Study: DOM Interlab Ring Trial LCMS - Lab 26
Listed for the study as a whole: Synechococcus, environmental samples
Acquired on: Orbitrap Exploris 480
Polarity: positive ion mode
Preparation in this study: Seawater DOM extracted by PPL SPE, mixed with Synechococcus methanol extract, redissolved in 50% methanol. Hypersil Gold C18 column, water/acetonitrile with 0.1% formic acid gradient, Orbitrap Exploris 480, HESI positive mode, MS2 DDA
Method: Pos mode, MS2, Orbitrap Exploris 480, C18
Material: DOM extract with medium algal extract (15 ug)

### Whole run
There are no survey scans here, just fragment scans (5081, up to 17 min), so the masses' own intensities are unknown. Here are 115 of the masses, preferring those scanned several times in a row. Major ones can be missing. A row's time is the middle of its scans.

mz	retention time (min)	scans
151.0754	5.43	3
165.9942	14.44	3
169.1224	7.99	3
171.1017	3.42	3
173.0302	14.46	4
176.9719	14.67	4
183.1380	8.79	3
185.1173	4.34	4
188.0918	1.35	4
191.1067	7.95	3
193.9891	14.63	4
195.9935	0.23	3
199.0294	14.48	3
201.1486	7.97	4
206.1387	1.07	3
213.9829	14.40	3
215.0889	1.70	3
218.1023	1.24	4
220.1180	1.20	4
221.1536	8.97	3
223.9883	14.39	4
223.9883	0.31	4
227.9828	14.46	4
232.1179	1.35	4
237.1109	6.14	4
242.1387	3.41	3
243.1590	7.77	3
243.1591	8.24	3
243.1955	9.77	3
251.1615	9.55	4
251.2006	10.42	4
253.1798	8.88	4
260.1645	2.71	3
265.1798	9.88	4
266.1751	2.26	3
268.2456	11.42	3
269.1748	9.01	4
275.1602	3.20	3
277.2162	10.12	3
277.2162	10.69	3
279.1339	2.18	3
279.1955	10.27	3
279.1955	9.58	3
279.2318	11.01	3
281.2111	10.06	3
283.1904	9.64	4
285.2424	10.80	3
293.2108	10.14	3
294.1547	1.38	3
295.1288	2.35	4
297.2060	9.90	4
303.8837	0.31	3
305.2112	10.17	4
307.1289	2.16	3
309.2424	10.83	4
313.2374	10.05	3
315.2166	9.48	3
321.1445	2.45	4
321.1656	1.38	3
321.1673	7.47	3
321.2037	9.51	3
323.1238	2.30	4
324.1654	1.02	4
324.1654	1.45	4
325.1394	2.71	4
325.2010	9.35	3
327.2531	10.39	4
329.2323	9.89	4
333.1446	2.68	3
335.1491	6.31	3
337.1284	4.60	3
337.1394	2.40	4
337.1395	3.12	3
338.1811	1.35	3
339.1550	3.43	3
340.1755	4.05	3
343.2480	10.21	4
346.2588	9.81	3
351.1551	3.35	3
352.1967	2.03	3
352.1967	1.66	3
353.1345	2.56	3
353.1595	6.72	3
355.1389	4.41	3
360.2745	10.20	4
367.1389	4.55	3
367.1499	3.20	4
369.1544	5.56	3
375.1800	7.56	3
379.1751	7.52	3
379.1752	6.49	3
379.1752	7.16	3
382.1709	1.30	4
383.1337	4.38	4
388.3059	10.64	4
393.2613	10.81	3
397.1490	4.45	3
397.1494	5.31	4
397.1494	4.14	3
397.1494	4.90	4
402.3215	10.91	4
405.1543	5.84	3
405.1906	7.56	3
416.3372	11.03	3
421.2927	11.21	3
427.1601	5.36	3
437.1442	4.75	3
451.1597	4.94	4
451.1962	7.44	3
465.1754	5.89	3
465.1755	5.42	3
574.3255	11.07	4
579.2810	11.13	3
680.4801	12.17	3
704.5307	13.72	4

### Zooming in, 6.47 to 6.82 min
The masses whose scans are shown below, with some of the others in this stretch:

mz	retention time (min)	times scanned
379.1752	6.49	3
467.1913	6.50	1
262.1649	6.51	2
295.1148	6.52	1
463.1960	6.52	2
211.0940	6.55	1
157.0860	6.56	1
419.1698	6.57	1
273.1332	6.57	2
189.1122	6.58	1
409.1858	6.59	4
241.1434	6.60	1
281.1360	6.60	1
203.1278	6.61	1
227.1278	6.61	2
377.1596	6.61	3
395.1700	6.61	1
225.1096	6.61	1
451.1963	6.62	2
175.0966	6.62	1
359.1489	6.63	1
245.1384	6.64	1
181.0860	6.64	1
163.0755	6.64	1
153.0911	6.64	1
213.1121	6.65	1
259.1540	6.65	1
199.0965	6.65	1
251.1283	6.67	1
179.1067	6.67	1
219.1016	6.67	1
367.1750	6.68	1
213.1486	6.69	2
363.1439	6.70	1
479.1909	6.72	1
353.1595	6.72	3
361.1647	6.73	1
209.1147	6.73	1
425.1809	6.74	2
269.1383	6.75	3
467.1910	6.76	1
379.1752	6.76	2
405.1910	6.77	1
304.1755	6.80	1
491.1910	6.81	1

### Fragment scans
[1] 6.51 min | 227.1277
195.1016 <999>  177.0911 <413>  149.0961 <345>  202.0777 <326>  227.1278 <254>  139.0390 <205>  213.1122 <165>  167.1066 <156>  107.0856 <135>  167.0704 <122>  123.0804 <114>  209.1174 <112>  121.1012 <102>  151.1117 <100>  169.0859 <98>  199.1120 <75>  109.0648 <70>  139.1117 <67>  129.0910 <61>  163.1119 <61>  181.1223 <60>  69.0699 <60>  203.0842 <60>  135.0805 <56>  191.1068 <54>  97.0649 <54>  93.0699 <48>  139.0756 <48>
Ion C12H19O4+, likely [M+H]+ of C12H18O4; structure open.
Annotated peaks: 69.0699 C5H9+ loss of C7H10O4; 93.0699 C7H9+ loss of C5H10O4; 97.0649 C6H9O+ loss of C6H10O3; 107.0856 C8H11+ loss of C4H8O4; 109.0648 C7H9O+ loss of C5H10O3; 121.1012 C9H13+ loss of C3H6O4; 123.0804 C8H11O+ loss of C4H8O3; 129.0910 C7H13O2+ loss of C5H6O2; 135.0805 C9H11O+ loss of C3H8O3; 139.0390 C7H7O3+ loss of C5H12O; 139.0756 C8H11O2+ loss of C4H8O2; 139.1117 C9H15O+ loss of C3H4O3; 149.0961 C10H13O+ loss of C2H6O3; 151.1117 C10H15O+ loss of C2H4O3; 163.1119 C11H15O+ loss of CH2O2 + H2O; 167.0704 C9H11O3+ loss of C3H8O; 167.1066 C10H15O2+ loss of C2H4O2; 169.0859 C9H13O3+ loss of C3H6O; 177.0911 C11H13O2+; 181.1223 C11H17O2+ loss of CH2O2; 191.1068 C12H15O2+ loss of 2 H2O; 195.1016 C11H15O3+ loss of CH4O; 209.1174 C12H17O3+ loss of H2O; 213.1122 C11H17O4+ loss of CH2; 227.1278 precursor

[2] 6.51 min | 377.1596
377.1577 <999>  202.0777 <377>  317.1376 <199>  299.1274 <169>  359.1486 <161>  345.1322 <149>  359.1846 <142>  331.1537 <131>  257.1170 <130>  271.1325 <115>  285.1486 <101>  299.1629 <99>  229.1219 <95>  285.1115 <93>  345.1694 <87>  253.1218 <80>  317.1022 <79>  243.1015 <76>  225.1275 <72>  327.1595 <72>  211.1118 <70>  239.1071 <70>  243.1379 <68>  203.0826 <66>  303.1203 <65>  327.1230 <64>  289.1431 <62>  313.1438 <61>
Ion formula C20H25O7+; adduct and structure open.
Annotated peaks: 211.1118 C15H15O+ loss of C5H10O6; 225.1275 C16H17O+ loss of C4H8O6; 229.1219 C15H17O2+ loss of C5H8O5; 239.1071 C16H15O2+ loss of C4H10O5; 243.1015 C15H15O3+ loss of C5H10O4; 243.1379 C16H19O2+ loss of C4H6O5; 253.1218 C17H17O2+ loss of C3H8O5; 257.1170 C16H17O3+ loss of C4H8O4; 271.1325 C17H19O3+ loss of C3H6O4; 285.1115 C17H17O4+ loss of C3H8O3; 285.1486 C18H21O3+ loss of C2H4O4; 289.1431 C17H21O4+ loss of C3H4O3; 299.1274 C18H19O4+ loss of C2H6O3; 313.1438 C19H21O4+ loss of CH2O2 + H2O; 317.1022 C17H17O6+ loss of C3H8O; 317.1376 C18H21O5+ loss of C2H4O2; 327.1230 C19H19O5+; 331.1537 C19H23O5+ loss of CH2O2; 359.1486 C20H23O6+ loss of H2O; 377.1577 precursor

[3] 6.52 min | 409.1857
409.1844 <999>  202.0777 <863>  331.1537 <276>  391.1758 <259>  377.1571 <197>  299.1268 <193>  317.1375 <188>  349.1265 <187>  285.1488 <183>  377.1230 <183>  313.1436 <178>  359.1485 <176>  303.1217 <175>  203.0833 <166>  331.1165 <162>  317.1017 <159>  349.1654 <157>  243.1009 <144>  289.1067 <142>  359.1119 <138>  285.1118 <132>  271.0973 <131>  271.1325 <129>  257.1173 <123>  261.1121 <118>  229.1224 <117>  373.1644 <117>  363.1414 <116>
Ion C21H29O8+, likely [M+H]+ of C21H28O8; structure open.
Annotated peaks: 229.1224 C15H17O2+ loss of C6H12O6; 243.1009 C15H15O3+ loss of C6H14O5; 257.1173 C16H17O3+ loss of C5H12O5; 261.1121 C15H17O4+ loss of C6H12O4; 271.1325 C17H19O3+ loss of C4H10O5; 285.1488 C18H21O3+ loss of C3H8O5; 289.1067 C16H17O5+ loss of C5H12O3; 299.1268 C18H19O4+; 303.1217 C17H19O5+ loss of C4H10O3; 313.1436 C19H21O4+; 317.1375 C18H21O5+ loss of C3H8O3; 331.1537 C19H23O5+ loss of C2H6O3; 349.1654 C19H25O6+ loss of C2H4O2; 359.1485 C20H23O6+; 373.1644 C21H25O6+ loss of 2 H2O; 391.1758 C21H27O7+ loss of H2O; 409.1844 precursor

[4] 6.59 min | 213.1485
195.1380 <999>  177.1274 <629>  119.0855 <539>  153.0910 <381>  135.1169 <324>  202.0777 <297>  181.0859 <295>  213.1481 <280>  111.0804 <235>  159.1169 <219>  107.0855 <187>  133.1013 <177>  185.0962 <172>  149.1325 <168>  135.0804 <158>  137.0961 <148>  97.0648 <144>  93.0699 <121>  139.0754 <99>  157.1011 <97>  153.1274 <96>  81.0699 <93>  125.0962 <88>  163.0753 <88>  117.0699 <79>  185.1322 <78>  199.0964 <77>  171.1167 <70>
Ion formula C12H21O3+; adduct and structure open.
Annotated peaks: 81.0699 C6H9+ loss of C6H12O3; 93.0699 C7H9+ loss of C5H12O3; 97.0648 C6H9O+ loss of C6H12O2; 107.0855 C8H11+ loss of C4H10O3; 111.0804 C7H11O+ loss of C5H10O2; 117.0699 C9H9+; 119.0855 C9H11+; 125.0962 C8H13O+ loss of C4H8O2; 133.1013 C10H13+; 135.0804 C9H11O+; 135.1169 C10H15+ loss of C2H6O3; 137.0961 C9H13O+ loss of C3H8O2; 139.0754 C8H11O2+ loss of C4H10O; 149.1325 C11H17+ loss of CH2O2 + H2O; 153.0910 C9H13O2+ loss of C3H8O; 153.1274 C10H17O+ loss of C2H4O2; 159.1169 C12H15+ loss of 3 H2O; 177.1274 C12H17O+ loss of 2 H2O; 195.1380 C12H19O2+ loss of H2O; 213.1481 precursor

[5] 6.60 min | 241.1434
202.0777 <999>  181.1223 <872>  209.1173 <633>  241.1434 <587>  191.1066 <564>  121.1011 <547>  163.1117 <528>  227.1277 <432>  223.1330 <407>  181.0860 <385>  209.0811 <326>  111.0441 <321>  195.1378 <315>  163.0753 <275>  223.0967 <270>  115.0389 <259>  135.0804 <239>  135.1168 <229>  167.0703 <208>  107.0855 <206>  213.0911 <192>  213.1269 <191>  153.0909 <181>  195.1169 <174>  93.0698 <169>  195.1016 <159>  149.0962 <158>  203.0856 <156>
Ion C13H21O4+, likely [M+H]+ of C13H20O4; structure open.
Annotated peaks: 93.0698 C7H9+ loss of C6H12O4; 107.0855 C8H11+ loss of C5H10O4; 111.0441 C6H7O2+ loss of C7H14O2; 115.0389 C5H7O3+ loss of C8H14O; 121.1011 C9H13+ loss of C4H8O4; 135.0804 C9H11O+ loss of C4H10O3; 135.1168 C10H15+ loss of C3H6O4; 149.0962 C10H13O+ loss of C3H8O3; 153.0909 C9H13O2+ loss of C4H8O2; 163.0753 C10H11O2+; 163.1117 C11H15O+ loss of C2H6O3; 167.0703 C9H11O3+ loss of C4H10O; 181.0860 C10H13O3+ loss of C3H8O; 181.1223 C11H17O2+ loss of C2H4O2; 191.1066 C12H15O2+; 195.1016 C11H15O3+ loss of C2H6O; 195.1378 C12H19O2+ loss of CH2O2; 209.1173 C12H17O3+ loss of CH4O; 223.1330 C13H19O3+ loss of H2O; 227.1277 C12H19O4+ loss of CH2; 241.1434 precursor

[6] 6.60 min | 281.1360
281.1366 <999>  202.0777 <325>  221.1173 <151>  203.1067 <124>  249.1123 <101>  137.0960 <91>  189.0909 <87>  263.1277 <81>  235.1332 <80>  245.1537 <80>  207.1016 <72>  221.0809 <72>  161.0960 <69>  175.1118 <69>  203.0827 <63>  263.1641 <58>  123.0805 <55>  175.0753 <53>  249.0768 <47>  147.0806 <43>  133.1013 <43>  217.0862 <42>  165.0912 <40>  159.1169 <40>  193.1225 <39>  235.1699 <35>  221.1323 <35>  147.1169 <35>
Ion formula C13H22NaO5+; adduct and structure open. This ion alone may not settle the call.
Annotated peaks: 123.0805 C8H11O+ loss of C5H11NaO4; 133.1013 C10H13+; 137.0960 C9H13O+ loss of C4H9NaO4; 147.0806 C10H11O+; 147.1169 C11H15+; 159.1169 C12H15+; 161.0960 C11H13O+; 165.0912 C10H13O2+; 175.0753 C11H11O2+; 175.1118 C12H15O+; 189.0909 C12H13O2+; 193.1225 C12H17O2+; 203.1067 C13H15O2+; 207.1016 C12H15O3+; 221.1173 C13H17O3+; 281.1366 precursor

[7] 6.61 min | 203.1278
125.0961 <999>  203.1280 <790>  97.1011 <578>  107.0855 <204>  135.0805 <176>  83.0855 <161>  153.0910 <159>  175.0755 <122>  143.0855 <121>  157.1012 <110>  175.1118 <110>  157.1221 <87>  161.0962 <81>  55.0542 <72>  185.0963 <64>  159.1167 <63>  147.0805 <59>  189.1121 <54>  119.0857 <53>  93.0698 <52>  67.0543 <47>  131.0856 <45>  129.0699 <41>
[M+H]+ of C10H18O4; a weak lead is COC(=O)CCCCCCCC(=O)O or something close to it.
Possible structures for C10H18O4 [M+H]+ (probability): COC(=O)CCCCCCCC(=O)O, p=37%; Sebacic acid, O=C(O)CCCCCCCCC(=O)O, p=9%; something else, p=54%
Annotated peaks: 55.0542 C4H7+ loss of C6H12O4; 67.0543 C5H7+ loss of C5H12O4; 83.0855 C6H11+ loss of C4H8O4; 93.0698 C7H9+; 97.1011 C7H13+ loss of C3H6O4; 107.0855 C8H11+; 119.0857 C9H11+; 125.0961 C8H13O+ loss of C2H6O3; 131.0856 C10H11+; 135.0805 C9H11O+; 153.0910 C9H13O2+; 157.1221 C9H17O2+ loss of CH2O2; 189.1121 C9H17O4+ loss of CH2; 203.1280 precursor

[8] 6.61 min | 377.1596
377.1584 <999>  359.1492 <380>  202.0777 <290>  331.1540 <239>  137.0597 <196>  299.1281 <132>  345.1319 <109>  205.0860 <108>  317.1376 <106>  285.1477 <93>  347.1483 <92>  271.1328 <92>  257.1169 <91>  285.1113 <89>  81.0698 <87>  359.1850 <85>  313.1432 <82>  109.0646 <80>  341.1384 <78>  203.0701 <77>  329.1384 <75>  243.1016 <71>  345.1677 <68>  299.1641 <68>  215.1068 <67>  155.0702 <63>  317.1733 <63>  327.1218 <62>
Ion formula C20H25O7+; adduct and structure open.
Annotated peaks: 81.0698 C6H9+; 109.0646 C7H9O+; 137.0597 C8H9O2+; 155.0702 C8H11O3+; 205.0860 C12H13O3+ loss of C8H12O4; 215.1068 C14H15O2+ loss of C6H10O5; 243.1016 C15H15O3+ loss of C5H10O4; 257.1169 C16H17O3+ loss of C4H8O4; 271.1328 C17H19O3+ loss of C3H6O4; 285.1113 C17H17O4+ loss of C3H8O3; 285.1477 C18H21O3+ loss of C2H4O4; 299.1281 C18H19O4+ loss of C2H6O3; 299.1641 C19H23O3+ loss of CH2O4; 313.1432 C19H21O4+ loss of CH2O2 + H2O; 317.1376 C18H21O5+ loss of C2H4O2; 327.1218 C19H19O5+; 329.1384 C19H21O5+ loss of CH4O2; 331.1540 C19H23O5+ loss of CH2O2; 341.1384 C20H21O5+ loss of 2 H2O; 347.1483 C19H23O6+ loss of CH2O; 359.1492 C20H23O6+ loss of H2O; 377.1584 precursor

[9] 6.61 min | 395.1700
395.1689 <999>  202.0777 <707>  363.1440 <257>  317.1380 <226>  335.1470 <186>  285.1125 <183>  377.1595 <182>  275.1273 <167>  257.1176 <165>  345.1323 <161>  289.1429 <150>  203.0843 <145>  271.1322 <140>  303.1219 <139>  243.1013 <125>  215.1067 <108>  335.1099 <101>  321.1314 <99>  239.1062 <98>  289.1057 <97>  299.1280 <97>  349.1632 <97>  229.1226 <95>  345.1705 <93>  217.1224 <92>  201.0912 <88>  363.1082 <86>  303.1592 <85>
Ion C20H27O8+, likely [M+H]+ of C20H26O8; structure open.
Annotated peaks: 201.0912 C13H13O2+ loss of C7H14O6; 215.1067 C14H15O2+ loss of C6H12O6; 217.1224 C14H17O2+ loss of C6H10O6; 229.1226 C15H17O2+ loss of C5H10O6; 243.1013 C15H15O3+ loss of C5H12O5; 257.1176 C16H17O3+ loss of C4H10O5; 271.1322 C17H19O3+ loss of C3H8O5; 275.1273 C16H19O4+ loss of C4H8O4; 285.1125 C17H17O4+; 289.1429 C17H21O4+ loss of C3H6O4; 299.1280 C18H19O4+; 303.1219 C17H19O5+ loss of C3H8O3; 303.1592 C18H23O4+ loss of C2H4O4; 317.1380 C18H21O5+ loss of C2H6O3; 345.1323 C19H21O6+; 363.1440 C19H23O7+ loss of CH4O; 377.1595 C20H25O7+ loss of H2O; 395.1689 precursor

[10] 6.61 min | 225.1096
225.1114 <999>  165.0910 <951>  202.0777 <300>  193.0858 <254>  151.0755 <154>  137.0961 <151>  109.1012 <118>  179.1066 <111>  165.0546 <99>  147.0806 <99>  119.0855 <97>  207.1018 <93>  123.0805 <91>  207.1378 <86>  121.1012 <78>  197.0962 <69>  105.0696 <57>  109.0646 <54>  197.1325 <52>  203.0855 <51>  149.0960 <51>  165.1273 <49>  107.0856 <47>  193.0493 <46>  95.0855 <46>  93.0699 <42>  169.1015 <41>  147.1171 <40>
Small ions: 151.0755 C9H11O2+, 109.1012 C8H13+. No formula scored well. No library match.

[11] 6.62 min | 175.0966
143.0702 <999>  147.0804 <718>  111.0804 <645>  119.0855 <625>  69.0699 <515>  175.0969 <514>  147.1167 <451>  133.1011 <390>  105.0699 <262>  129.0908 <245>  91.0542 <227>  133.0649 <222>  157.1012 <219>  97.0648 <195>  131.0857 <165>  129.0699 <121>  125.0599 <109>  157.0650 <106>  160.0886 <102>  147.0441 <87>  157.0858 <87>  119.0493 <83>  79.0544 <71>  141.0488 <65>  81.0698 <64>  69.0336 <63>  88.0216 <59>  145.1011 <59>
Ion formula C8H15O4+; adduct and structure open. May be an in-source fragment.

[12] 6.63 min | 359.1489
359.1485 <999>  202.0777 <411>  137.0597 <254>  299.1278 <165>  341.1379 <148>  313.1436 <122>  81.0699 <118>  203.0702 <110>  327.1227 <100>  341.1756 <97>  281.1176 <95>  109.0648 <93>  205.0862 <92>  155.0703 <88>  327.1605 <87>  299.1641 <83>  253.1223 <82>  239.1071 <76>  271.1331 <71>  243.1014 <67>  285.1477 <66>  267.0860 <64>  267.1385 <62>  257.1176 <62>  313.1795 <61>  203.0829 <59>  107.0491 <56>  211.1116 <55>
Ion formula C20H23O6+; adduct and structure open.
Annotated peaks: 81.0699 C6H9+; 107.0491 C7H7O+; 109.0648 C7H9O+; 137.0597 C8H9O2+; 155.0703 C8H11O3+; 205.0862 C12H13O3+ loss of C8H10O3; 211.1116 C15H15O+ loss of C5H8O5; 239.1071 C16H15O2+ loss of C4H8O4; 243.1014 C15H15O3+ loss of C5H8O3; 253.1223 C17H17O2+ loss of C3H6O4; 257.1176 C16H17O3+ loss of C4H6O3; 267.0860 C13H15O6+ loss of C7H8; 267.1385 C18H19O2+ loss of C2H4O4; 271.1331 C17H19O3+ loss of C3H4O3; 281.1176 C18H17O3+ loss of C2H6O3; 285.1477 C18H21O3+ loss of C2H2O3; 299.1278 C18H19O4+ loss of C2H4O2; 313.1436 C19H21O4+ loss of CH2O2; 327.1227 C19H19O5+ loss of CH4O; 341.1379 C20H21O5+ loss of H2O; 359.1485 precursor

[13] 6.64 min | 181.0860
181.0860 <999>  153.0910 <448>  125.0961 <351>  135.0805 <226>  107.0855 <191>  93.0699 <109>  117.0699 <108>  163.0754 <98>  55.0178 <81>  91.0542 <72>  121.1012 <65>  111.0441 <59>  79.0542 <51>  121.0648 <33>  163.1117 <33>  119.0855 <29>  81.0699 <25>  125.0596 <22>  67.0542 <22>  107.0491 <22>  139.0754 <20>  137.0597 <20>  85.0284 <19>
Ion formula C10H13O3+; adduct and structure open.
Annotated peaks: 55.0178 C3H3O+ loss of C7H10O2; 67.0542 C5H7+ loss of C5H6O3; 79.0542 C6H7+ loss of C4H6O3; 81.0699 C6H9+ loss of C4H4O3; 85.0284 C4H5O2+ loss of C6H8O; 91.0542 C7H7+ loss of C3H6O3; 93.0699 C7H9+ loss of C3H4O3; 107.0491 C7H7O+ loss of C3H6O2; 107.0855 C8H11+ loss of C2H2O3; 111.0441 C6H7O2+ loss of C4H6O; 117.0699 C9H9+ loss of CH2O2 + H2O; 119.0855 C9H11+ loss of CH2O3; 121.0648 C8H9O+ loss of C2H4O2; 125.0596 C7H9O2+ loss of C3H4O; 125.0961 C8H13O+ loss of C2O2; 135.0805 C9H11O+ loss of CH2O2; 137.0597 C8H9O2+ loss of C2H4O; 139.0754 C8H11O2+ loss of C2H2O; 153.0910 C9H13O2+ loss of CO; 163.0754 C10H11O2+ loss of H2O; 181.0860 precursor

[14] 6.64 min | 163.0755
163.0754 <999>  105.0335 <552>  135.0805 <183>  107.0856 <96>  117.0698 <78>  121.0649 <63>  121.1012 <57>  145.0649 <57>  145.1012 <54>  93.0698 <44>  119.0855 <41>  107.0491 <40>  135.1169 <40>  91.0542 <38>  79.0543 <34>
Ion formula C10H11O2+; adduct and structure open.
Annotated peaks: 79.0543 C6H7+ loss of C4H4O2; 91.0542 C7H7+ loss of C3H4O2; 93.0698 C7H9+ loss of C3H2O2; 105.0335 C7H5O+ loss of C3H6O; 107.0491 C7H7O+ loss of C3H4O; 107.0856 C8H11+ loss of C2O2; 117.0698 C9H9+ loss of CH2O2; 119.0855 C9H11+ loss of CO2; 121.0649 C8H9O+ loss of C2H2O; 135.0805 C9H11O+ loss of CO; 145.0649 C10H9O+ loss of H2O; 163.0754 precursor

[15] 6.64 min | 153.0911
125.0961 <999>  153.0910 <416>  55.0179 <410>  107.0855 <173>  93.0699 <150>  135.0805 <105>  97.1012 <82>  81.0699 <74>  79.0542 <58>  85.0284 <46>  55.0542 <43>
Ion formula C9H13O2+; adduct and structure open.
Annotated peaks: 55.0179 C3H3O+ loss of C6H10O; 55.0542 C4H7+ loss of C5H6O2; 79.0542 C6H7+ loss of C3H6O2; 81.0699 C6H9+ loss of C3H4O2; 85.0284 C4H5O2+ loss of C5H8; 93.0699 C7H9+ loss of C2H4O2; 97.1012 C7H13+ loss of C2O2; 107.0855 C8H11+ loss of CH2O2; 125.0961 C8H13O+ loss of CO; 135.0805 C9H11O+ loss of H2O; 153.0910 precursor

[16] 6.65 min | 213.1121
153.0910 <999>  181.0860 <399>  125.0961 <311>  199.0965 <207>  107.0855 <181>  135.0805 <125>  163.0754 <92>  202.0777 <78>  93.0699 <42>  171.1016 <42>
Ion formula C11H17O4+; adduct and structure open. May be an in-source fragment.
Annotated peaks: 93.0699 C7H9+ loss of C4H8O4; 107.0855 C8H11+ loss of C3H6O4; 125.0961 C8H13O+ loss of C3H4O3; 135.0805 C9H11O+ loss of C2H6O3; 153.0910 C9H13O2+ loss of C2H4O2; 163.0754 C10H11O2+; 171.1016 C9H15O3+ loss of C2H2O; 181.0860 C10H13O3+ loss of CH4O; 199.0965 C10H15O4+ loss of CH2

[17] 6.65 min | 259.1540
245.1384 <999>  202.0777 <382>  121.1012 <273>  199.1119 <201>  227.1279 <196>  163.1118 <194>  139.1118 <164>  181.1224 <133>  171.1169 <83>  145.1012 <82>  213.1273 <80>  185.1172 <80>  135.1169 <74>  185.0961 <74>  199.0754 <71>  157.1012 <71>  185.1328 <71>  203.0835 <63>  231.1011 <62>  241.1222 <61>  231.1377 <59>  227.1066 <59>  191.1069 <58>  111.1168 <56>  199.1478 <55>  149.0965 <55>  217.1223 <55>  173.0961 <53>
Ion C13H23O5+, likely [M+H]+ of C13H22O5; structure open.
Annotated peaks: 111.1168 C8H15+ loss of C5H8O5; 121.1012 C9H13+ loss of C4H10O5; 135.1169 C10H15+ loss of C3H8O5; 139.1118 C9H15O+ loss of C4H8O4; 145.1012 C11H13+; 149.0965 C10H13O+; 157.1012 C12H13+; 163.1118 C11H15O+; 173.0961 C12H13O+; 181.1224 C11H17O2+ loss of C2H6O3; 185.1172 C10H17O3+ loss of C3H6O2; 191.1069 C12H15O2+; 227.1279 C12H19O4+ loss of CH4O; 245.1384 C12H21O5+ loss of CH2

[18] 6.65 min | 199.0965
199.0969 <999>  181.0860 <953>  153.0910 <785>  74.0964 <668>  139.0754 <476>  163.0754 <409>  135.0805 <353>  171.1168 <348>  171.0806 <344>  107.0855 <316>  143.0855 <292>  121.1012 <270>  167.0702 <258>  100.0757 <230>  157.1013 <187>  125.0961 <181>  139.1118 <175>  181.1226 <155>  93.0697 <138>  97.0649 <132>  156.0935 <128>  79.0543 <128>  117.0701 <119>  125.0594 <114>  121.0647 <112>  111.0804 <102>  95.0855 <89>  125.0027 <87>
Ion formula C10H15O4+; adduct and structure open.
Annotated peaks: 79.0543 C6H7+ loss of C4H8O4; 93.0697 C7H9+ loss of C3H6O4; 95.0855 C7H11+ loss of C3H4O4; 97.0649 C6H9O+ loss of C4H6O3; 107.0855 C8H11+ loss of C2H4O4; 111.0804 C7H11O+ loss of C3H4O3; 117.0701 C9H9+; 121.0647 C8H9O+ loss of C2H6O3; 121.1012 C9H13+ loss of CH2O4; 125.0594 C7H9O2+ loss of C3H6O2; 125.0961 C8H13O+ loss of C2H2O3; 135.0805 C9H11O+ loss of CH2O2 + H2O; 139.0754 C8H11O2+ loss of C2H4O2; 153.0910 C9H13O2+ loss of CH2O2; 163.0754 C10H11O2+ loss of 2 H2O; 167.0702 C9H11O3+ loss of CH4O; 181.0860 C10H13O3+ loss of H2O; 199.0969 precursor

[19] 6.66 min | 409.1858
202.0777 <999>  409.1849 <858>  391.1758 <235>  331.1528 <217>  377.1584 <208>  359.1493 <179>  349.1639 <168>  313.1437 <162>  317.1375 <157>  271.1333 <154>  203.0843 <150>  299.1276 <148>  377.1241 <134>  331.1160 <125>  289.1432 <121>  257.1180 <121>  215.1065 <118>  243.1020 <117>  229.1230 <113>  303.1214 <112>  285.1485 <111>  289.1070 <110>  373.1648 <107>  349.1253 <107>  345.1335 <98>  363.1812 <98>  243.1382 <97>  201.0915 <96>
Ion C21H29O8+, likely [M+H]+ of C21H28O8; structure open.
Annotated peaks: 201.0915 C13H13O2+; 215.1065 C14H15O2+ loss of C7H14O6; 229.1230 C15H17O2+ loss of C6H12O6; 243.1020 C15H15O3+ loss of C6H14O5; 243.1382 C16H19O2+ loss of C5H10O6; 257.1180 C16H17O3+ loss of C5H12O5; 271.1333 C17H19O3+ loss of C4H10O5; 285.1485 C18H21O3+ loss of C3H8O5; 289.1070 C16H17O5+ loss of C5H12O3; 289.1432 C17H21O4+ loss of C4H8O4; 299.1276 C18H19O4+; 313.1437 C19H21O4+; 317.1375 C18H21O5+ loss of C3H8O3; 345.1335 C19H21O6+; 349.1639 C19H25O6+ loss of C2H4O2; 359.1493 C20H23O6+; 363.1812 C20H27O6+ loss of CH2O2; 373.1648 C21H25O6+ loss of 2 H2O; 377.1584 C20H25O7+ loss of CH4O; 391.1758 C21H27O7+ loss of H2O; 409.1849 precursor

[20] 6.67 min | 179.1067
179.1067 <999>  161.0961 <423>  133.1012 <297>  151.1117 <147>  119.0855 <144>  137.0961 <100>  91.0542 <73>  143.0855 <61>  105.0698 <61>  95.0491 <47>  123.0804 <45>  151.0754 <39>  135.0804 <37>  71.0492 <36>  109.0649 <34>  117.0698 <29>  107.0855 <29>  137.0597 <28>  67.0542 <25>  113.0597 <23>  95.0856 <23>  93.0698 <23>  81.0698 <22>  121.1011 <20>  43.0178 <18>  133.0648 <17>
Ion formula C11H15O2+; adduct and structure open.
Annotated peaks: 43.0178 C2H3O+ loss of C9H12O; 67.0542 C5H7+ loss of C6H8O2; 71.0492 C4H7O+ loss of C7H8O; 81.0698 C6H9+ loss of C5H6O2; 91.0542 C7H7+ loss of C4H8O2; 93.0698 C7H9+ loss of C4H6O2; 95.0491 C6H7O+ loss of C5H8O; 95.0856 C7H11+ loss of C4H4O2; 105.0698 C8H9+ loss of C3H6O2; 107.0855 C8H11+ loss of C3H4O2; 109.0649 C7H9O+ loss of C4H6O; 113.0597 C6H9O2+ loss of C5H6; 117.0698 C9H9+ loss of C2H6O2; 119.0855 C9H11+ loss of C2H4O2; 121.1011 C9H13+ loss of C2H2O2; 123.0804 C8H11O+ loss of C3H4O; 133.0648 C9H9O+ loss of C2H6O; 133.1012 C10H13+ loss of CH2O2; 135.0804 C9H11O+ loss of C2H4O; 137.0597 C8H9O2+ loss of C3H6; 137.0961 C9H13O+ loss of C2H2O; 143.0855 C11H11+ loss of 2 H2O; 151.0754 C9H11O2+ loss of C2H4; 151.1117 C10H15O+ loss of CO; 161.0961 C11H13O+ loss of H2O; 179.1067 precursor

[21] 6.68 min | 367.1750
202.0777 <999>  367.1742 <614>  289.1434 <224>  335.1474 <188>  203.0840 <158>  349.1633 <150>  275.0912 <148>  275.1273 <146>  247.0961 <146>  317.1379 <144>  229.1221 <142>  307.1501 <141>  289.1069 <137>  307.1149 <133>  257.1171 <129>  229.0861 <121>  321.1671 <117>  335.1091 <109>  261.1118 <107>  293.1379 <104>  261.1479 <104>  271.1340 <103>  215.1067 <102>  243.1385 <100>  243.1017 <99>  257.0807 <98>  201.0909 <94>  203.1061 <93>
Ion C19H27O7+, likely [M+H]+ of C19H26O7; structure open.
Annotated peaks: 201.0909 C13H13O2+ loss of C6H14O5; 203.1061 C13H15O2+ loss of C6H12O5; 215.1067 C14H15O2+ loss of C5H12O5; 229.1221 C15H17O2+ loss of C4H10O5; 243.1385 C16H19O2+ loss of C3H8O5; 247.0961 C14H15O4+ loss of C5H12O3; 257.1171 C16H17O3+; 261.1118 C15H17O4+ loss of C4H10O3; 261.1479 C16H21O3+ loss of C3H6O4; 275.1273 C16H19O4+ loss of C3H8O3; 289.1069 C16H17O5+; 289.1434 C17H21O4+ loss of C2H6O3; 293.1379 C16H21O5+ loss of C3H6O2; 317.1379 C18H21O5+; 367.1742 precursor

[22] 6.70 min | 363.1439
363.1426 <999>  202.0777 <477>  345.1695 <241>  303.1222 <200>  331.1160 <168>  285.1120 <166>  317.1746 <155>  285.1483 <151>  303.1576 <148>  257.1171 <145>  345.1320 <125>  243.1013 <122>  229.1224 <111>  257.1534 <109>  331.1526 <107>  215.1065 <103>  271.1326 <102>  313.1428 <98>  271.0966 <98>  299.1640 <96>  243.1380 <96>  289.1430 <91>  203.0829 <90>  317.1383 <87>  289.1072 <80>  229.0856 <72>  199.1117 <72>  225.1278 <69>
Ion C19H23O7+, likely [M+H]+ of C19H22O7; structure open.
Annotated peaks: 199.1117 C14H15O+ loss of C5H8O6; 215.1065 C14H15O2+ loss of C5H8O5; 225.1278 C16H17O+ loss of C3H6O6; 229.0856 C14H13O3+ loss of C5H10O4; 229.1224 C15H17O2+ loss of C4H6O5; 243.1013 C15H15O3+ loss of C4H8O4; 243.1380 C16H19O2+ loss of C3H4O5; 257.1171 C16H17O3+ loss of C3H6O4; 257.1534 C17H21O2+ loss of C2H2O5; 271.0966 C16H15O4+ loss of C3H8O3; 271.1326 C17H19O3+ loss of C2H4O4; 285.1120 C17H17O4+ loss of C2H6O3; 285.1483 C18H21O3+ loss of CH2O4; 289.1072 C16H17O5+ loss of C3H6O2; 289.1430 C17H21O4+ loss of C2H2O3; 303.1222 C17H19O5+ loss of C2H4O2; 317.1383 C18H21O5+ loss of CH2O2; 363.1426 precursor

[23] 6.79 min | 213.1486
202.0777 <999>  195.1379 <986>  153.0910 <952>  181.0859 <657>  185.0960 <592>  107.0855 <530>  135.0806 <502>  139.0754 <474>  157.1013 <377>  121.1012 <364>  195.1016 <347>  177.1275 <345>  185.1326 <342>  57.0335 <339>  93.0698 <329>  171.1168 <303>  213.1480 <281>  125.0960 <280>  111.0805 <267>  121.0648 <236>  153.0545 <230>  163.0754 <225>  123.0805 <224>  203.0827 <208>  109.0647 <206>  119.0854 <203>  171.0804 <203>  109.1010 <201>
Ion C12H21O3+, likely [M+H]+ of C12H20O3; structure open.
Annotated peaks: 57.0335 C3H5O+ loss of C9H16O2; 93.0698 C7H9+ loss of C5H12O3; 107.0855 C8H11+ loss of C4H10O3; 109.0647 C7H9O+ loss of C5H12O2; 109.1010 C8H13+ loss of C4H8O3; 111.0805 C7H11O+ loss of C5H10O2; 119.0854 C9H11+; 121.1012 C9H13+ loss of C3H8O3; 123.0805 C8H11O+ loss of C4H10O2; 125.0960 C8H13O+ loss of C4H8O2; 135.0806 C9H11O+; 139.0754 C8H11O2+ loss of C4H10O; 153.0910 C9H13O2+ loss of C3H8O; 177.1275 C12H17O+ loss of 2 H2O; 195.1379 C12H19O2+ loss of H2O; 213.1480 precursor

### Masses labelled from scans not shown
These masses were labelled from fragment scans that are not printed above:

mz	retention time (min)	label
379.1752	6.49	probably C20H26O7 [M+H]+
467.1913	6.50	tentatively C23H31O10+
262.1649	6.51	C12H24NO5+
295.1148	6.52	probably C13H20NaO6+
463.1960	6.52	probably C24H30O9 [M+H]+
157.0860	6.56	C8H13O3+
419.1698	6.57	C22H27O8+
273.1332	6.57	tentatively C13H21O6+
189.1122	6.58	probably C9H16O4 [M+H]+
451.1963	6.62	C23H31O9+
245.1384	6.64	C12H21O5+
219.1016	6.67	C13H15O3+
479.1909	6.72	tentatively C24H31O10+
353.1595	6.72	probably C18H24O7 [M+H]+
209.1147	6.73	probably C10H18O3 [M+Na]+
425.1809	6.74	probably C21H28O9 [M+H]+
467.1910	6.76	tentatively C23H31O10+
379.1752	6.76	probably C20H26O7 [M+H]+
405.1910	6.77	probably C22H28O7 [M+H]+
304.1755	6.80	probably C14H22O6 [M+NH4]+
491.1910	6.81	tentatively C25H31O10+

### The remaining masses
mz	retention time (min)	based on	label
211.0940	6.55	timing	probably [M+Na]+ of the molecule that gives 189.1122 (C9H16O4)
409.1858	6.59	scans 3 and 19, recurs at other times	probably C21H28O8 [M+H]+ (perhaps background, or a peak's tail)
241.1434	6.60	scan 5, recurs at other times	probably C13H20O4 [M+H]+ (perhaps background, or a peak's tail)
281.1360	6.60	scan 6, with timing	probably [M+Na]+ of the molecule that gives 259.1540 (C13H22O5)
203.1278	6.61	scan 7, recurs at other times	tentatively COC(=O)CCCCCCCC(=O)O or an isomer, C10H18O4 [M+H]+ (perhaps background, or a peak's tail)
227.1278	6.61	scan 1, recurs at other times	probably C12H18O4 [M+H]+ (perhaps background, or a peak's tail)
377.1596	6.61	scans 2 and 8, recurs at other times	C20H25O7+ (perhaps background, or a peak's tail)
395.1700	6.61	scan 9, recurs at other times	probably C20H26O8 [M+H]+ (perhaps background, or a peak's tail)
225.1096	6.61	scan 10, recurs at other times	unassigned (perhaps background, or a peak's tail)
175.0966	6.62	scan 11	probably C8H15O4+
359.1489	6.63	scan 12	C20H23O6+
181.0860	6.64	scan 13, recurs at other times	C10H13O3+ (perhaps background, or a peak's tail)
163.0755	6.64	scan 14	C10H11O2+
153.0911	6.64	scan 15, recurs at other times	C9H13O2+ (perhaps background, or a peak's tail)
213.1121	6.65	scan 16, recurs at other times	C11H17O4+ (perhaps background, or a peak's tail)
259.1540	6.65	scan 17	probably C13H22O5 [M+H]+
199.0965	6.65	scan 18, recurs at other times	C10H15O4+ (perhaps background, or a peak's tail)
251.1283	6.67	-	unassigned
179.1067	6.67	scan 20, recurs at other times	C11H15O2+ (perhaps background, or a peak's tail)
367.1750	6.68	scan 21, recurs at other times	probably C19H26O7 [M+H]+ (perhaps background, or a peak's tail)
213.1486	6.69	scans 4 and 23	probably C12H20O3 [M+H]+
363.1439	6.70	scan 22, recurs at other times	probably C19H22O7 [M+H]+ (perhaps background, or a peak's tail)
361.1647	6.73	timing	probably [M+H-H2O]+ of the molecule that gives 379.1752 (C20H26O7)
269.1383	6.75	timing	probably [M+H-H2O]+ of the molecule that gives 304.1755 (C14H22O6)

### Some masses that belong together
- At 6.58 min, 2 masses probably come from one molecule, C9H16O4: 189.1122 [M+H]+ and 211.0940 [M+Na]+.
- At 6.65 min, 2 masses probably come from one molecule, C13H22O5: 259.1540 [M+H]+ and 281.1360 [M+Na]+.
- At 6.76 min, 2 masses probably come from one molecule, C20H26O7: 379.1752 [M+H]+ and 361.1647 [M+H-H2O]+.
- At 6.80 min, 2 masses probably come from one molecule, C14H22O6: 304.1755 [M+NH4]+ and 269.1383 [M+H-H2O]+.